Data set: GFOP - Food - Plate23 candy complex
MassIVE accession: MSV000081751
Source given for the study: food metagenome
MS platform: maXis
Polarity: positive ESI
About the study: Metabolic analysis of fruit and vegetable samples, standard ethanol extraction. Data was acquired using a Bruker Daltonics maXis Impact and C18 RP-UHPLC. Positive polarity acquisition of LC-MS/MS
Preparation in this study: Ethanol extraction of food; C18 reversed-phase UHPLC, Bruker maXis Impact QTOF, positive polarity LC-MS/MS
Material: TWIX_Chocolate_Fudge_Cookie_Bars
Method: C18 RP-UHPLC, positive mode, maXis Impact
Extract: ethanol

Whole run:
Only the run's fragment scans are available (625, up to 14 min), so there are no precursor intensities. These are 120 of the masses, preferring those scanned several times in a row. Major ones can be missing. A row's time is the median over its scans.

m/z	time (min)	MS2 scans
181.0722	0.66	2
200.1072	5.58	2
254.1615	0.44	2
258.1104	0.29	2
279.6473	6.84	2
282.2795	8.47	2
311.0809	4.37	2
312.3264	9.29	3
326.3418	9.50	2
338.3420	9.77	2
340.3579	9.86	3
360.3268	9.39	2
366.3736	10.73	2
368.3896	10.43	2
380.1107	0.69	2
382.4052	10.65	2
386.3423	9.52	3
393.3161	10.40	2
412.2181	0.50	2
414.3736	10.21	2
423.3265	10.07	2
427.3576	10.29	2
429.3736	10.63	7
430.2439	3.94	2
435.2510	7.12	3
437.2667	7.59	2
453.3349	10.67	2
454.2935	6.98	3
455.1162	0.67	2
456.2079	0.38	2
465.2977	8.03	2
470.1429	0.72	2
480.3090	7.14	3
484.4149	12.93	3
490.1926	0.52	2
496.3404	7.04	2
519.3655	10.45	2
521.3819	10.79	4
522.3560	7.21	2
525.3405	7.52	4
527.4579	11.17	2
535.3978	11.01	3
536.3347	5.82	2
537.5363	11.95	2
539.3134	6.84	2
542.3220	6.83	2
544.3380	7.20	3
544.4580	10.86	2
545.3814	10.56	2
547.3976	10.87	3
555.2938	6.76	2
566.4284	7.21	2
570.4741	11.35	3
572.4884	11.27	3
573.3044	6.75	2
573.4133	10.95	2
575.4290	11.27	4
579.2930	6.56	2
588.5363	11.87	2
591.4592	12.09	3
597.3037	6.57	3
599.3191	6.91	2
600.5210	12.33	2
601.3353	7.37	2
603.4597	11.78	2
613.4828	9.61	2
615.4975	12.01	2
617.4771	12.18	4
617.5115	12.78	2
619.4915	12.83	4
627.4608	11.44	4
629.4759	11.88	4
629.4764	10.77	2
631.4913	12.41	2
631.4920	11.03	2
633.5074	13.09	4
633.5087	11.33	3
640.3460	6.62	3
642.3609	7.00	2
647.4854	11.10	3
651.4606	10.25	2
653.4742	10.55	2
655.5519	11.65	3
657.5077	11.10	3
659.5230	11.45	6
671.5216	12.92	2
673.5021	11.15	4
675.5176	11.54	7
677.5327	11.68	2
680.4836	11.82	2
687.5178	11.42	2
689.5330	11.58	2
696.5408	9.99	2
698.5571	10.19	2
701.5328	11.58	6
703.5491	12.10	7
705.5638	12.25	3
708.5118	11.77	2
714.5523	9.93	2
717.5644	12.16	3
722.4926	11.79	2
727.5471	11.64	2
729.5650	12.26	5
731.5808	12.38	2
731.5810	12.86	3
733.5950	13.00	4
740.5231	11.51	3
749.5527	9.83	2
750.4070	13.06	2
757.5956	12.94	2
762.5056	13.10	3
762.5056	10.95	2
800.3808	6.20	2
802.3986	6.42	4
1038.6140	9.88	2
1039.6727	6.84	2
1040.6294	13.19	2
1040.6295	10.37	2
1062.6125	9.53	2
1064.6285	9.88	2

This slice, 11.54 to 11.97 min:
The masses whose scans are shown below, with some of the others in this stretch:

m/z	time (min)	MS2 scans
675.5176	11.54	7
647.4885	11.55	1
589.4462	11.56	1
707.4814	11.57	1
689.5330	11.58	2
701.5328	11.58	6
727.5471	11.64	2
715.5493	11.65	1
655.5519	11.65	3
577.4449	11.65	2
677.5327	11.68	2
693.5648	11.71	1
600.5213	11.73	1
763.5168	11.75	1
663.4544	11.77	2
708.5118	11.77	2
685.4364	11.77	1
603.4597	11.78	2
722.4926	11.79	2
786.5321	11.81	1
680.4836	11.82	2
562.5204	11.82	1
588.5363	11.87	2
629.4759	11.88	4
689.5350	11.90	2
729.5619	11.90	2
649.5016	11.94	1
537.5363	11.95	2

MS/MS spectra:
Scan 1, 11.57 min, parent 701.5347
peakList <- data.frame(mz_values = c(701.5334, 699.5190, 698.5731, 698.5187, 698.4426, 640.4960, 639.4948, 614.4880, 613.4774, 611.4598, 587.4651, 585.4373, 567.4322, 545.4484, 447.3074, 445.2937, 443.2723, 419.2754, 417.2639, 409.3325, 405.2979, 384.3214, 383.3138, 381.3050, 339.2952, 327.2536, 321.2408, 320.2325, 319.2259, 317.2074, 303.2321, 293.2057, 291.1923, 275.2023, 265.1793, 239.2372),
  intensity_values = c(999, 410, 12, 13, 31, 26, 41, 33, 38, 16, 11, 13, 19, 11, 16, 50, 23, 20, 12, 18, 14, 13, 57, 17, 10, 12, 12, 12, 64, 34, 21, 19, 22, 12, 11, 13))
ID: Tentative composition C41H74NaO7+. A better scan would help confirm this.

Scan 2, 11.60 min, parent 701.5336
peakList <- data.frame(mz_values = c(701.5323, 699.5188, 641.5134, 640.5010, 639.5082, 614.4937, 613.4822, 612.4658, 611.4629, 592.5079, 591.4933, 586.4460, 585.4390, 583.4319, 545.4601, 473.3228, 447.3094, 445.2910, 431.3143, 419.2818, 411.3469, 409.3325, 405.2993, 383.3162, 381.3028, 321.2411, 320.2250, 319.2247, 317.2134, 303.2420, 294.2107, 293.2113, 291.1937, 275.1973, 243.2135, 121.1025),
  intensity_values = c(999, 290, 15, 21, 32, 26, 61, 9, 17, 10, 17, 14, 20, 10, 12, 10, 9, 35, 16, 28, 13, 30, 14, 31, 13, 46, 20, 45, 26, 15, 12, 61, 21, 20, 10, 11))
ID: Tentative composition C41H74NaO7+. A better scan would help confirm this.

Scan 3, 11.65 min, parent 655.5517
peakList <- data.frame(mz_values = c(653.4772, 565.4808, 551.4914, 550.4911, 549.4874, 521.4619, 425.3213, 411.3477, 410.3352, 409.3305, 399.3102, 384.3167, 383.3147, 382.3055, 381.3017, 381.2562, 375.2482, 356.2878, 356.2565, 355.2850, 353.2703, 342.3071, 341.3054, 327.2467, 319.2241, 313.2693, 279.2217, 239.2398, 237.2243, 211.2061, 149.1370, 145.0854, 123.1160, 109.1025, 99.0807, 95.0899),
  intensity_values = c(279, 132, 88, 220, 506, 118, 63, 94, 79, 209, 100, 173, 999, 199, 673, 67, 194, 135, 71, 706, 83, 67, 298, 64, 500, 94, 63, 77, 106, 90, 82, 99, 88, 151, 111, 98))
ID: Tentative composition C39H75O7+.

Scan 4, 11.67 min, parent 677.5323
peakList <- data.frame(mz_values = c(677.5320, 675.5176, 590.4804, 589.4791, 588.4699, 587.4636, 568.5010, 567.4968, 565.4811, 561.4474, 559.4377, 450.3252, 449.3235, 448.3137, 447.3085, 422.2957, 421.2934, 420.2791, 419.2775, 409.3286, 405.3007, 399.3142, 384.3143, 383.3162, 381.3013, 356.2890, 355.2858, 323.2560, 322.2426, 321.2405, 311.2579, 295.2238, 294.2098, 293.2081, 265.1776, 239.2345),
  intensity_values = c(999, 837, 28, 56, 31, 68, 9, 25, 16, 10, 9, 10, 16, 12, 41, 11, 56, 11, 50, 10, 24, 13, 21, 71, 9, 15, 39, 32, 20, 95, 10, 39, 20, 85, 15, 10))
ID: Tentative composition C39H74NaO7+.

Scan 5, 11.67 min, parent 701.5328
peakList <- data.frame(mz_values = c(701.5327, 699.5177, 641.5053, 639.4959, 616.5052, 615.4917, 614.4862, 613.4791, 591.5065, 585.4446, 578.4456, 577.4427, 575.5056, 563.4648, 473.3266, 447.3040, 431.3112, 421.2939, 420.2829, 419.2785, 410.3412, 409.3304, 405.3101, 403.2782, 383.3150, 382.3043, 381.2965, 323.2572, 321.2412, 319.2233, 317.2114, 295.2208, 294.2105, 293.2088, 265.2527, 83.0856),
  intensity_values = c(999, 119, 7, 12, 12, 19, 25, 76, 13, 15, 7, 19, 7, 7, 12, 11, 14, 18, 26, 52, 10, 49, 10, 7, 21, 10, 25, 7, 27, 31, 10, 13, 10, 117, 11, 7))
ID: Tentative composition C41H74NaO7+.

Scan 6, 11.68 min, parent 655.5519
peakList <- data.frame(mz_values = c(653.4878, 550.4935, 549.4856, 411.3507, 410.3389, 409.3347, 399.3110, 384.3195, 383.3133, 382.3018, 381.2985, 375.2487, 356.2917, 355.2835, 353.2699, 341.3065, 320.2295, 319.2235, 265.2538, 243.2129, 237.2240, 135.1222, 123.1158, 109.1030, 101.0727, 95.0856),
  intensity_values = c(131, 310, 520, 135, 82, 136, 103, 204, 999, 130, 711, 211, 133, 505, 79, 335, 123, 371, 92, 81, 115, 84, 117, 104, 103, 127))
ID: Tentative composition C39H75O7+.

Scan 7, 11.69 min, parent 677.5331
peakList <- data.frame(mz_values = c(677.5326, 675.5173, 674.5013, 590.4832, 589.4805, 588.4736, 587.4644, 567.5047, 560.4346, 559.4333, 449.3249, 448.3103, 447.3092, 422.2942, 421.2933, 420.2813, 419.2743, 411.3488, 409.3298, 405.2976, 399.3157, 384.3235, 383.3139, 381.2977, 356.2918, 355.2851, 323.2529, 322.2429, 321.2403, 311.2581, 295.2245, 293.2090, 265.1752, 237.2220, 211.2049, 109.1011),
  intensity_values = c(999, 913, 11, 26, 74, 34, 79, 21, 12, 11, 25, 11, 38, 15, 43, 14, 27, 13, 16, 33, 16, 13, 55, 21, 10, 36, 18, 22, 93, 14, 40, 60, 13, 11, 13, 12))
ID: Tentative composition C39H74NaO7+.

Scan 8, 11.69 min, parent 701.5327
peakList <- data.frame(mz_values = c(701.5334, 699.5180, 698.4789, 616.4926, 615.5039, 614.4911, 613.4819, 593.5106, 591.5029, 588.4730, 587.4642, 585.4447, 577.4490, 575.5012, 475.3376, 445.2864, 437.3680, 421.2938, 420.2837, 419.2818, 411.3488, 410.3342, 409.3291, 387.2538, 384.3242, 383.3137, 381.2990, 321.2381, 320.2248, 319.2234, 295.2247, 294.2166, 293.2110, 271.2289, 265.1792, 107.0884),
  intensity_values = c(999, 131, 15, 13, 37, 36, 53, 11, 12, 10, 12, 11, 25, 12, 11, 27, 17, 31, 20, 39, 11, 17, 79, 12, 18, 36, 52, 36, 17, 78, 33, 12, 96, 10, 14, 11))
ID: Tentative composition C41H74NaO7+. A better scan would help confirm this.
Assigned peaks: m/z 701.5334 C41H74NaO7+ (precursor) | m/z 613.4819 C37H66NaO5+ (loss of C4H8O2) | m/z 577.4490 C35H61O6+ | m/z 575.5012 C35H68NaO4+ | m/z 421.2938 C23H42NaO5+ | m/z 419.2818 C25H39O5+ | m/z 411.3488 C25H47O4+ | m/z 409.3291 C23H46NaO4+ | m/z 383.3137 C21H44NaO4+ | m/z 381.2990 C21H42NaO4+ | m/z 295.2247 C16H32NaO3+ | m/z 293.2110 C18H29O3+

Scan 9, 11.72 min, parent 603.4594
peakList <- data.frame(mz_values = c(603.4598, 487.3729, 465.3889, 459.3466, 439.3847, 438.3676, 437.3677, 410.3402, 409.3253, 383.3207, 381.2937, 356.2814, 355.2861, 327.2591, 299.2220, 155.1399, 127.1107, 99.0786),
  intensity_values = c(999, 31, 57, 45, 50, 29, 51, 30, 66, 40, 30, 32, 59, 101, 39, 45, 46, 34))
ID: Ion formula C35H64NaO6+; adduct and structure open. A better scan would help confirm this.

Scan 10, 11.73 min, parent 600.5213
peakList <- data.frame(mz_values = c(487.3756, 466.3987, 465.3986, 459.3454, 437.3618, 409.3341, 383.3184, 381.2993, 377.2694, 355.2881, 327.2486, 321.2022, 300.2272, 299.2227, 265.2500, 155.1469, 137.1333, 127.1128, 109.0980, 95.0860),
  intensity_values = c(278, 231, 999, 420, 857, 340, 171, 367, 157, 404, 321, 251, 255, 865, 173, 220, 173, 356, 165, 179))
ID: Low-mass fragments fit 137.1333 C10H17+, 95.0860 C7H11+.

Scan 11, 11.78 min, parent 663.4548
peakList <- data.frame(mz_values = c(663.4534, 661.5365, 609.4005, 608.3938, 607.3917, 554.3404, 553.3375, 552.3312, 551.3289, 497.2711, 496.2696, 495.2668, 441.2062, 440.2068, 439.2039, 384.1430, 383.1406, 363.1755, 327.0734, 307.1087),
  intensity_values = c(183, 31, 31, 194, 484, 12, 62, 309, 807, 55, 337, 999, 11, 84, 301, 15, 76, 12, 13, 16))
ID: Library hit: Tris(2,4-di-tert-butylphenyl)phosphate; C42H63O4P; [M+H]+; CC(C)(C)c1ccc(OP(=O)(Oc2ccc(C(C)(C)C)cc2C(C)(C)C)Oc2ccc(C(C)(C)C)cc2C(C)(C)C)c(C(C)(C)C)c1. Isomers are not excluded. Compound class: Organic phosphoric acids and derivatives.
Assigned peaks: m/z 663.4534 C42H64O4P+ (precursor) | m/z 607.3917 C38H56O4P+ (loss of C4H8) | m/z 551.3289 C34H48O4P+ | m/z 495.2668 C30H40O4P+ | m/z 439.2039 C26H32O4P+ | m/z 383.1406 C22H24O4P+

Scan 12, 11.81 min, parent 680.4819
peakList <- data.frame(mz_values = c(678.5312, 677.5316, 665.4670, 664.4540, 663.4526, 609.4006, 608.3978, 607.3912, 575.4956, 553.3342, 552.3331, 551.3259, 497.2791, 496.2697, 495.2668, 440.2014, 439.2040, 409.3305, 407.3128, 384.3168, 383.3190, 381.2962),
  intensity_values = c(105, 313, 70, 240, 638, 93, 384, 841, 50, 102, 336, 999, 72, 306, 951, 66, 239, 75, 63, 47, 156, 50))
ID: Comes out with scan 11, and the two masses fit one molecule, C42H63O4P, as [M+H]+ there and [M+NH4]+ here. The ion is then C42H67NO4P+.

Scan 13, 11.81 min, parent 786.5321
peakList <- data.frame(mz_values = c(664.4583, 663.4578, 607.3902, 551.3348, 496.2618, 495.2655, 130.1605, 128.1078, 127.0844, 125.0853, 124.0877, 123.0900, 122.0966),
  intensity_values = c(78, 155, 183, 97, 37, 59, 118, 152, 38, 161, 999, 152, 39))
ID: Low-mass fragments fit 128.1078 C7H14NO+, 124.0877 C6H10N3+.

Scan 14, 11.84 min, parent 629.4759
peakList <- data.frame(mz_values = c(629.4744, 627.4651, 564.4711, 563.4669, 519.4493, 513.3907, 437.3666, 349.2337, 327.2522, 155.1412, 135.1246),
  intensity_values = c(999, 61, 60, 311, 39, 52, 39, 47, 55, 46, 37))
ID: Ion formula C37H66NaO6+; adduct and structure open. A better scan would help confirm this.

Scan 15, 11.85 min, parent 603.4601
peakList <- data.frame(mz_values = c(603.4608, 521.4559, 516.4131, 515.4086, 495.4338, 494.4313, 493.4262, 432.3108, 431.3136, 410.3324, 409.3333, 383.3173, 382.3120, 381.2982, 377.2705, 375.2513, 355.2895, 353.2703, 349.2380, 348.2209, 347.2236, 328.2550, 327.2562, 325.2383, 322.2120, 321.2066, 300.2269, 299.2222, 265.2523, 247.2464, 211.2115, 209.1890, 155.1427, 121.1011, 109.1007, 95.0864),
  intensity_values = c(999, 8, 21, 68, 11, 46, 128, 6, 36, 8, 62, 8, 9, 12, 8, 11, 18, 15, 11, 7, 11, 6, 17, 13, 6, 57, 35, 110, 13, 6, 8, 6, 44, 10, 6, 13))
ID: Tentative composition C35H64NaO6+.
Assigned peaks: m/z 603.4608 C35H64NaO6+ (precursor) | m/z 521.4559 C31H62NaO4+ (loss of C4H2O2) | m/z 515.4086 C31H56NaO4+ (loss of C4H8O2) | m/z 493.4262 C31H57O4+ | m/z 431.3136 C25H44NaO4+ | m/z 409.3333 C25H45O4+ | m/z 383.3173 C23H43O4+ | m/z 381.2982 C21H42NaO4+ | m/z 377.2705 C23H37O4+ | m/z 375.2513 C21H36NaO4+ | m/z 353.2703 C21H37O4+ | m/z 349.2380 C21H33O4+ | m/z 325.2383 C19H33O4+ | m/z 321.2066 C19H29O4+ | m/z 299.2222 C17H31O4+ | m/z 209.1890 C12H26NaO+ | m/z 155.1427 C10H19O+ | m/z 121.1011 C9H13+ | m/z 109.1007 C8H13+ | m/z 95.0864 C7H11+

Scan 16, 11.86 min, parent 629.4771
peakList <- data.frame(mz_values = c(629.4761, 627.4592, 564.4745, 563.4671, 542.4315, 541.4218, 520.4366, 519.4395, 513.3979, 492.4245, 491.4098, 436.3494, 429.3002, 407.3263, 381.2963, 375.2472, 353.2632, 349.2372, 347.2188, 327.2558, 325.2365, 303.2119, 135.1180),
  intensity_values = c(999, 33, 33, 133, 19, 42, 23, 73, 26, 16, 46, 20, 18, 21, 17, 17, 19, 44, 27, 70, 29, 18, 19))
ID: Tentative composition C37H66NaO6+.
Assigned peaks: m/z 629.4761 C37H66NaO6+ (precursor) | m/z 542.4315 C33H59NaO4+• | m/z 519.4395 C31H60NaO4+ | m/z 429.3002 C25H42NaO4+ | m/z 349.2372 C21H33O4+ | m/z 325.2365 C17H34NaO4+ | m/z 303.2119 C23H27+ | m/z 135.1180 C10H15+

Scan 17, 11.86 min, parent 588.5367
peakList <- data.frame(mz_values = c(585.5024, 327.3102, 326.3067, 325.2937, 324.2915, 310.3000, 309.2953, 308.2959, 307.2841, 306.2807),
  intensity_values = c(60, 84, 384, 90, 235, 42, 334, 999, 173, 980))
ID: C38H70NO3+; most likely C38H69NO3 as [M+H]+. No structure assigned. Class: Fatty Acyls.
Candidates for C38H69NO3 [M+H]+, with the chance of each: 19% CCCCCC=CCC=CCCCCCCCC(=O)NCCOC(=O)CCCCCCCC=CCCCCCCCC (in silico) | 81% other
Assigned peaks: m/z 326.3067 C20H40NO2+ | m/z 324.2915 C20H38NO2+ | m/z 308.2959 C20H38NO+ | m/z 306.2807 C20H36NO+

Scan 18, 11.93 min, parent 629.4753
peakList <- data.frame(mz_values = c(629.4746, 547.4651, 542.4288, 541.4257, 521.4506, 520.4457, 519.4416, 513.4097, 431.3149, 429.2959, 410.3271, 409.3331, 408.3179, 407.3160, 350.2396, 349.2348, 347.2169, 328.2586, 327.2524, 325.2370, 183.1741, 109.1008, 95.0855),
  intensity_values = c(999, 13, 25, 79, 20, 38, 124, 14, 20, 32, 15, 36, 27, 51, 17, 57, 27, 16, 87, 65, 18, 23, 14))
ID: Tentative composition C37H66NaO6+.
Assigned peaks: m/z 629.4746 C37H66NaO6+ (precursor) | m/z 431.3149 C25H44NaO4+ | m/z 409.3331 C25H45O4+ | m/z 407.3160 C25H43O4+ | m/z 349.2348 C19H34NaO4+ | m/z 327.2524 C17H36NaO4+ | m/z 183.1741 C12H23O+ | m/z 109.1008 C8H13+ | m/z 95.0855 C7H11+

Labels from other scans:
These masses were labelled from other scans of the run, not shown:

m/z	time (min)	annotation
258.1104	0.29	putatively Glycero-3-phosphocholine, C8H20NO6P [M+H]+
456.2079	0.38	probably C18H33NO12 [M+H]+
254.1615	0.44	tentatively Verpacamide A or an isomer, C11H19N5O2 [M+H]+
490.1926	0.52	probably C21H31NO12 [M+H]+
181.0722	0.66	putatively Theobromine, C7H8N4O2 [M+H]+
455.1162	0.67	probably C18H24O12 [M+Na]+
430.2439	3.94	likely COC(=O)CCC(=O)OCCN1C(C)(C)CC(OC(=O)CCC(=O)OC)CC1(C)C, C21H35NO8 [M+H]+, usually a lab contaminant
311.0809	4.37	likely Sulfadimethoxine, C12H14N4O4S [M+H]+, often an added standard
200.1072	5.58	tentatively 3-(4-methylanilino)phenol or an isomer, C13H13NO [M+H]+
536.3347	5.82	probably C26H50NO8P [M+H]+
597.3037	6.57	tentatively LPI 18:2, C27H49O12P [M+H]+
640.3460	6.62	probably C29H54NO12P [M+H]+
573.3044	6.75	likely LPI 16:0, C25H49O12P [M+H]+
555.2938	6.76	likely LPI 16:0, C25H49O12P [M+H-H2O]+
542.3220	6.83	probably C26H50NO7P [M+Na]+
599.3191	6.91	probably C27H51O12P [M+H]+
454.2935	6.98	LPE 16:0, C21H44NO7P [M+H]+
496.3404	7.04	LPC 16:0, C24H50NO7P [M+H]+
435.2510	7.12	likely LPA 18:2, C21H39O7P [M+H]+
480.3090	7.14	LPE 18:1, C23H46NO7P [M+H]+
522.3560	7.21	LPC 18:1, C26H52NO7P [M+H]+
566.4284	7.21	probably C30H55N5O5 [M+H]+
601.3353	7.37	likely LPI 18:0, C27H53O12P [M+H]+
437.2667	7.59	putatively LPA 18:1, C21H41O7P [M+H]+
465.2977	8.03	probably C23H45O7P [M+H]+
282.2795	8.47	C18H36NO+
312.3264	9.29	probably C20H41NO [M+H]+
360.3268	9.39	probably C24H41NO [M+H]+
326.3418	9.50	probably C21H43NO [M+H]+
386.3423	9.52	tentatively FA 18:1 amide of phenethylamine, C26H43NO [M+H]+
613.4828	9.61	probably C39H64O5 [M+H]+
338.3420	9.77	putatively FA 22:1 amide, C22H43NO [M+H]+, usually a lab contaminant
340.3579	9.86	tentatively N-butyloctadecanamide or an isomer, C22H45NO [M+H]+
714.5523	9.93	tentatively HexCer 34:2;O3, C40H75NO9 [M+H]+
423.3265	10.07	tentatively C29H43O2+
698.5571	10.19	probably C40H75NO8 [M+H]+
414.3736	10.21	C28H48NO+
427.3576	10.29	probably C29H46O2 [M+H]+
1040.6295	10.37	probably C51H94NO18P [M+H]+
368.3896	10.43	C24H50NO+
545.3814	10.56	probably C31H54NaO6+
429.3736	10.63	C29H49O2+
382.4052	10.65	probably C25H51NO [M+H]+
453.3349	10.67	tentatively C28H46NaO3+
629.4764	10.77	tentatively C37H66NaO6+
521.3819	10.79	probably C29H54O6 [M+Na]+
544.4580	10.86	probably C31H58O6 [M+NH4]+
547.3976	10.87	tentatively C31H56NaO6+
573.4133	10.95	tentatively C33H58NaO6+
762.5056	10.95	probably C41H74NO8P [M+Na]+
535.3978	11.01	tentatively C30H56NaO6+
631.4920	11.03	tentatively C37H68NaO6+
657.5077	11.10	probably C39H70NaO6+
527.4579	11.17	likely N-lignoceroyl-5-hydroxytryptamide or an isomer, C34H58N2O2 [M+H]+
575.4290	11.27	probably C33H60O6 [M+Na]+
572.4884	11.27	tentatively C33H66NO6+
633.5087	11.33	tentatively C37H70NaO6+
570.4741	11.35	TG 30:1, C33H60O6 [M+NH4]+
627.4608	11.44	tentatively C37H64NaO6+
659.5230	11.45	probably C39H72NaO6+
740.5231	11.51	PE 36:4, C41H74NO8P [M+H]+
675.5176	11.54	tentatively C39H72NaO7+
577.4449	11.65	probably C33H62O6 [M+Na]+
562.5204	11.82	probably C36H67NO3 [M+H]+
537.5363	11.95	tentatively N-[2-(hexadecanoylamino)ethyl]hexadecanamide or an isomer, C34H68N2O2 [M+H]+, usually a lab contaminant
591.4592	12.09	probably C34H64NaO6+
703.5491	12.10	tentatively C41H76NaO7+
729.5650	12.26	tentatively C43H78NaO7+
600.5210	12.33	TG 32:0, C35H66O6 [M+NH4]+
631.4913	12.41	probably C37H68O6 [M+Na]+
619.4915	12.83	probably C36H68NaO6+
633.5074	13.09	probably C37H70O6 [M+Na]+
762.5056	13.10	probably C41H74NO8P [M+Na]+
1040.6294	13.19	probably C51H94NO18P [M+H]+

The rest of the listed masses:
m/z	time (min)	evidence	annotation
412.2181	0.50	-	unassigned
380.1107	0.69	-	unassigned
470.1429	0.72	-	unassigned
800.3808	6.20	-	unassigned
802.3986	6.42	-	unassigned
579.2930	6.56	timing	probably [M+H-H2O]+ of the molecule that gives 597.3037 (tentatively LPI 18:2)
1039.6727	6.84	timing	probably [2M+H]+ of the molecule that gives 542.3220 (C26H50NO7P)
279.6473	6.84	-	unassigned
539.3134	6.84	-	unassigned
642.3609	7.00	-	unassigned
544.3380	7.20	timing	probably [M+Na]+ of the molecule that gives 522.3560 (LPC 18:1)
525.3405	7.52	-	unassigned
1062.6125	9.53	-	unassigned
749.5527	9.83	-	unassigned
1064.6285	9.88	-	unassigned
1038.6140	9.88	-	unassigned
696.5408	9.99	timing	probably [M+H-H2O]+ of the molecule that gives 714.5523 (tentatively HexCer 34:2;O3)
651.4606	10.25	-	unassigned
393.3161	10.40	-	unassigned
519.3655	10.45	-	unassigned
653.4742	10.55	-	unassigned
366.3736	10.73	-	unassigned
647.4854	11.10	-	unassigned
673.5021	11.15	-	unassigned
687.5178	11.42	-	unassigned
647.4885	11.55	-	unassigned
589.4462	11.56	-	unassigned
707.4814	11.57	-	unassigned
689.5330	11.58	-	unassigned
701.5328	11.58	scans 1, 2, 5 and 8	tentatively C41H74NaO7+
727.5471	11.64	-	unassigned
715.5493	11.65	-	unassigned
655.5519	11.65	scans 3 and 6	tentatively C39H75O7+
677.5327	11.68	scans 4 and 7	tentatively C39H74NaO7+
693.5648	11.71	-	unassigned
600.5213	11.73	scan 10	unassigned
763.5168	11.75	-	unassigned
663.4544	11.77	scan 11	putatively Tris(2,4-di-tert-butylphenyl)phosphate, C42H63O4P [M+H]+, usually a lab contaminant
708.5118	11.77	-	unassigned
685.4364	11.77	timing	probably [M+Na]+ of the molecule that gives 663.4544 (putatively Tris(2,4-di-tert-butylphenyl)phosphate), usually a lab contaminant
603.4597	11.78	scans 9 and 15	probably C35H64NaO6+
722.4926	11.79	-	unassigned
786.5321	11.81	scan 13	unassigned
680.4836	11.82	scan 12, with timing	probably [M+NH4]+ of the molecule that gives 663.4544 (putatively Tris(2,4-di-tert-butylphenyl)phosphate), usually a lab contaminant
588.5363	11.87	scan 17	probably C38H69NO3 [M+H]+
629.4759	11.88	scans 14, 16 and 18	probably C37H66NaO6+
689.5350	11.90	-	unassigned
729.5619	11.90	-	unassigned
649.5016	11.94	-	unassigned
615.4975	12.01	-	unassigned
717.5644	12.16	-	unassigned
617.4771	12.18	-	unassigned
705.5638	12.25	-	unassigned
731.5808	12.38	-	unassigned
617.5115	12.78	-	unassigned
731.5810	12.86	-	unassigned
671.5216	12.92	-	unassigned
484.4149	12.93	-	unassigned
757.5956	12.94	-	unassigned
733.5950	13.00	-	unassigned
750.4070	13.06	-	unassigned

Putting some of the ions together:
- At 6.57 min, 2 masses probably come from one molecule, tentatively LPI 18:2 (C27H49O12P): 597.3037 [M+H]+ and 579.2930 [M+H-H2O]+.
- At 6.83 min, 2 masses probably come from one molecule, C26H50NO7P: 542.3220 [M+Na]+ and 1039.6727 [2M+H]+.
- At 7.21 min, 2 masses probably come from one molecule, LPC 18:1 (C26H52NO7P): 522.3560 [M+H]+ and 544.3380 [M+Na]+.
- At 9.93 min, 2 masses probably come from one molecule, tentatively HexCer 34:2;O3 (C40H75NO9): 714.5523 [M+H]+ and 696.5408 [M+H-H2O]+.
- At 11.77 min, 3 masses probably come from one molecule, putatively Tris(2,4-di-tert-butylphenyl)phosphate (C42H63O4P), usually a lab contaminant: 663.4544 [M+H]+, 685.4364 [M+Na]+ and 680.4836 [M+NH4]+.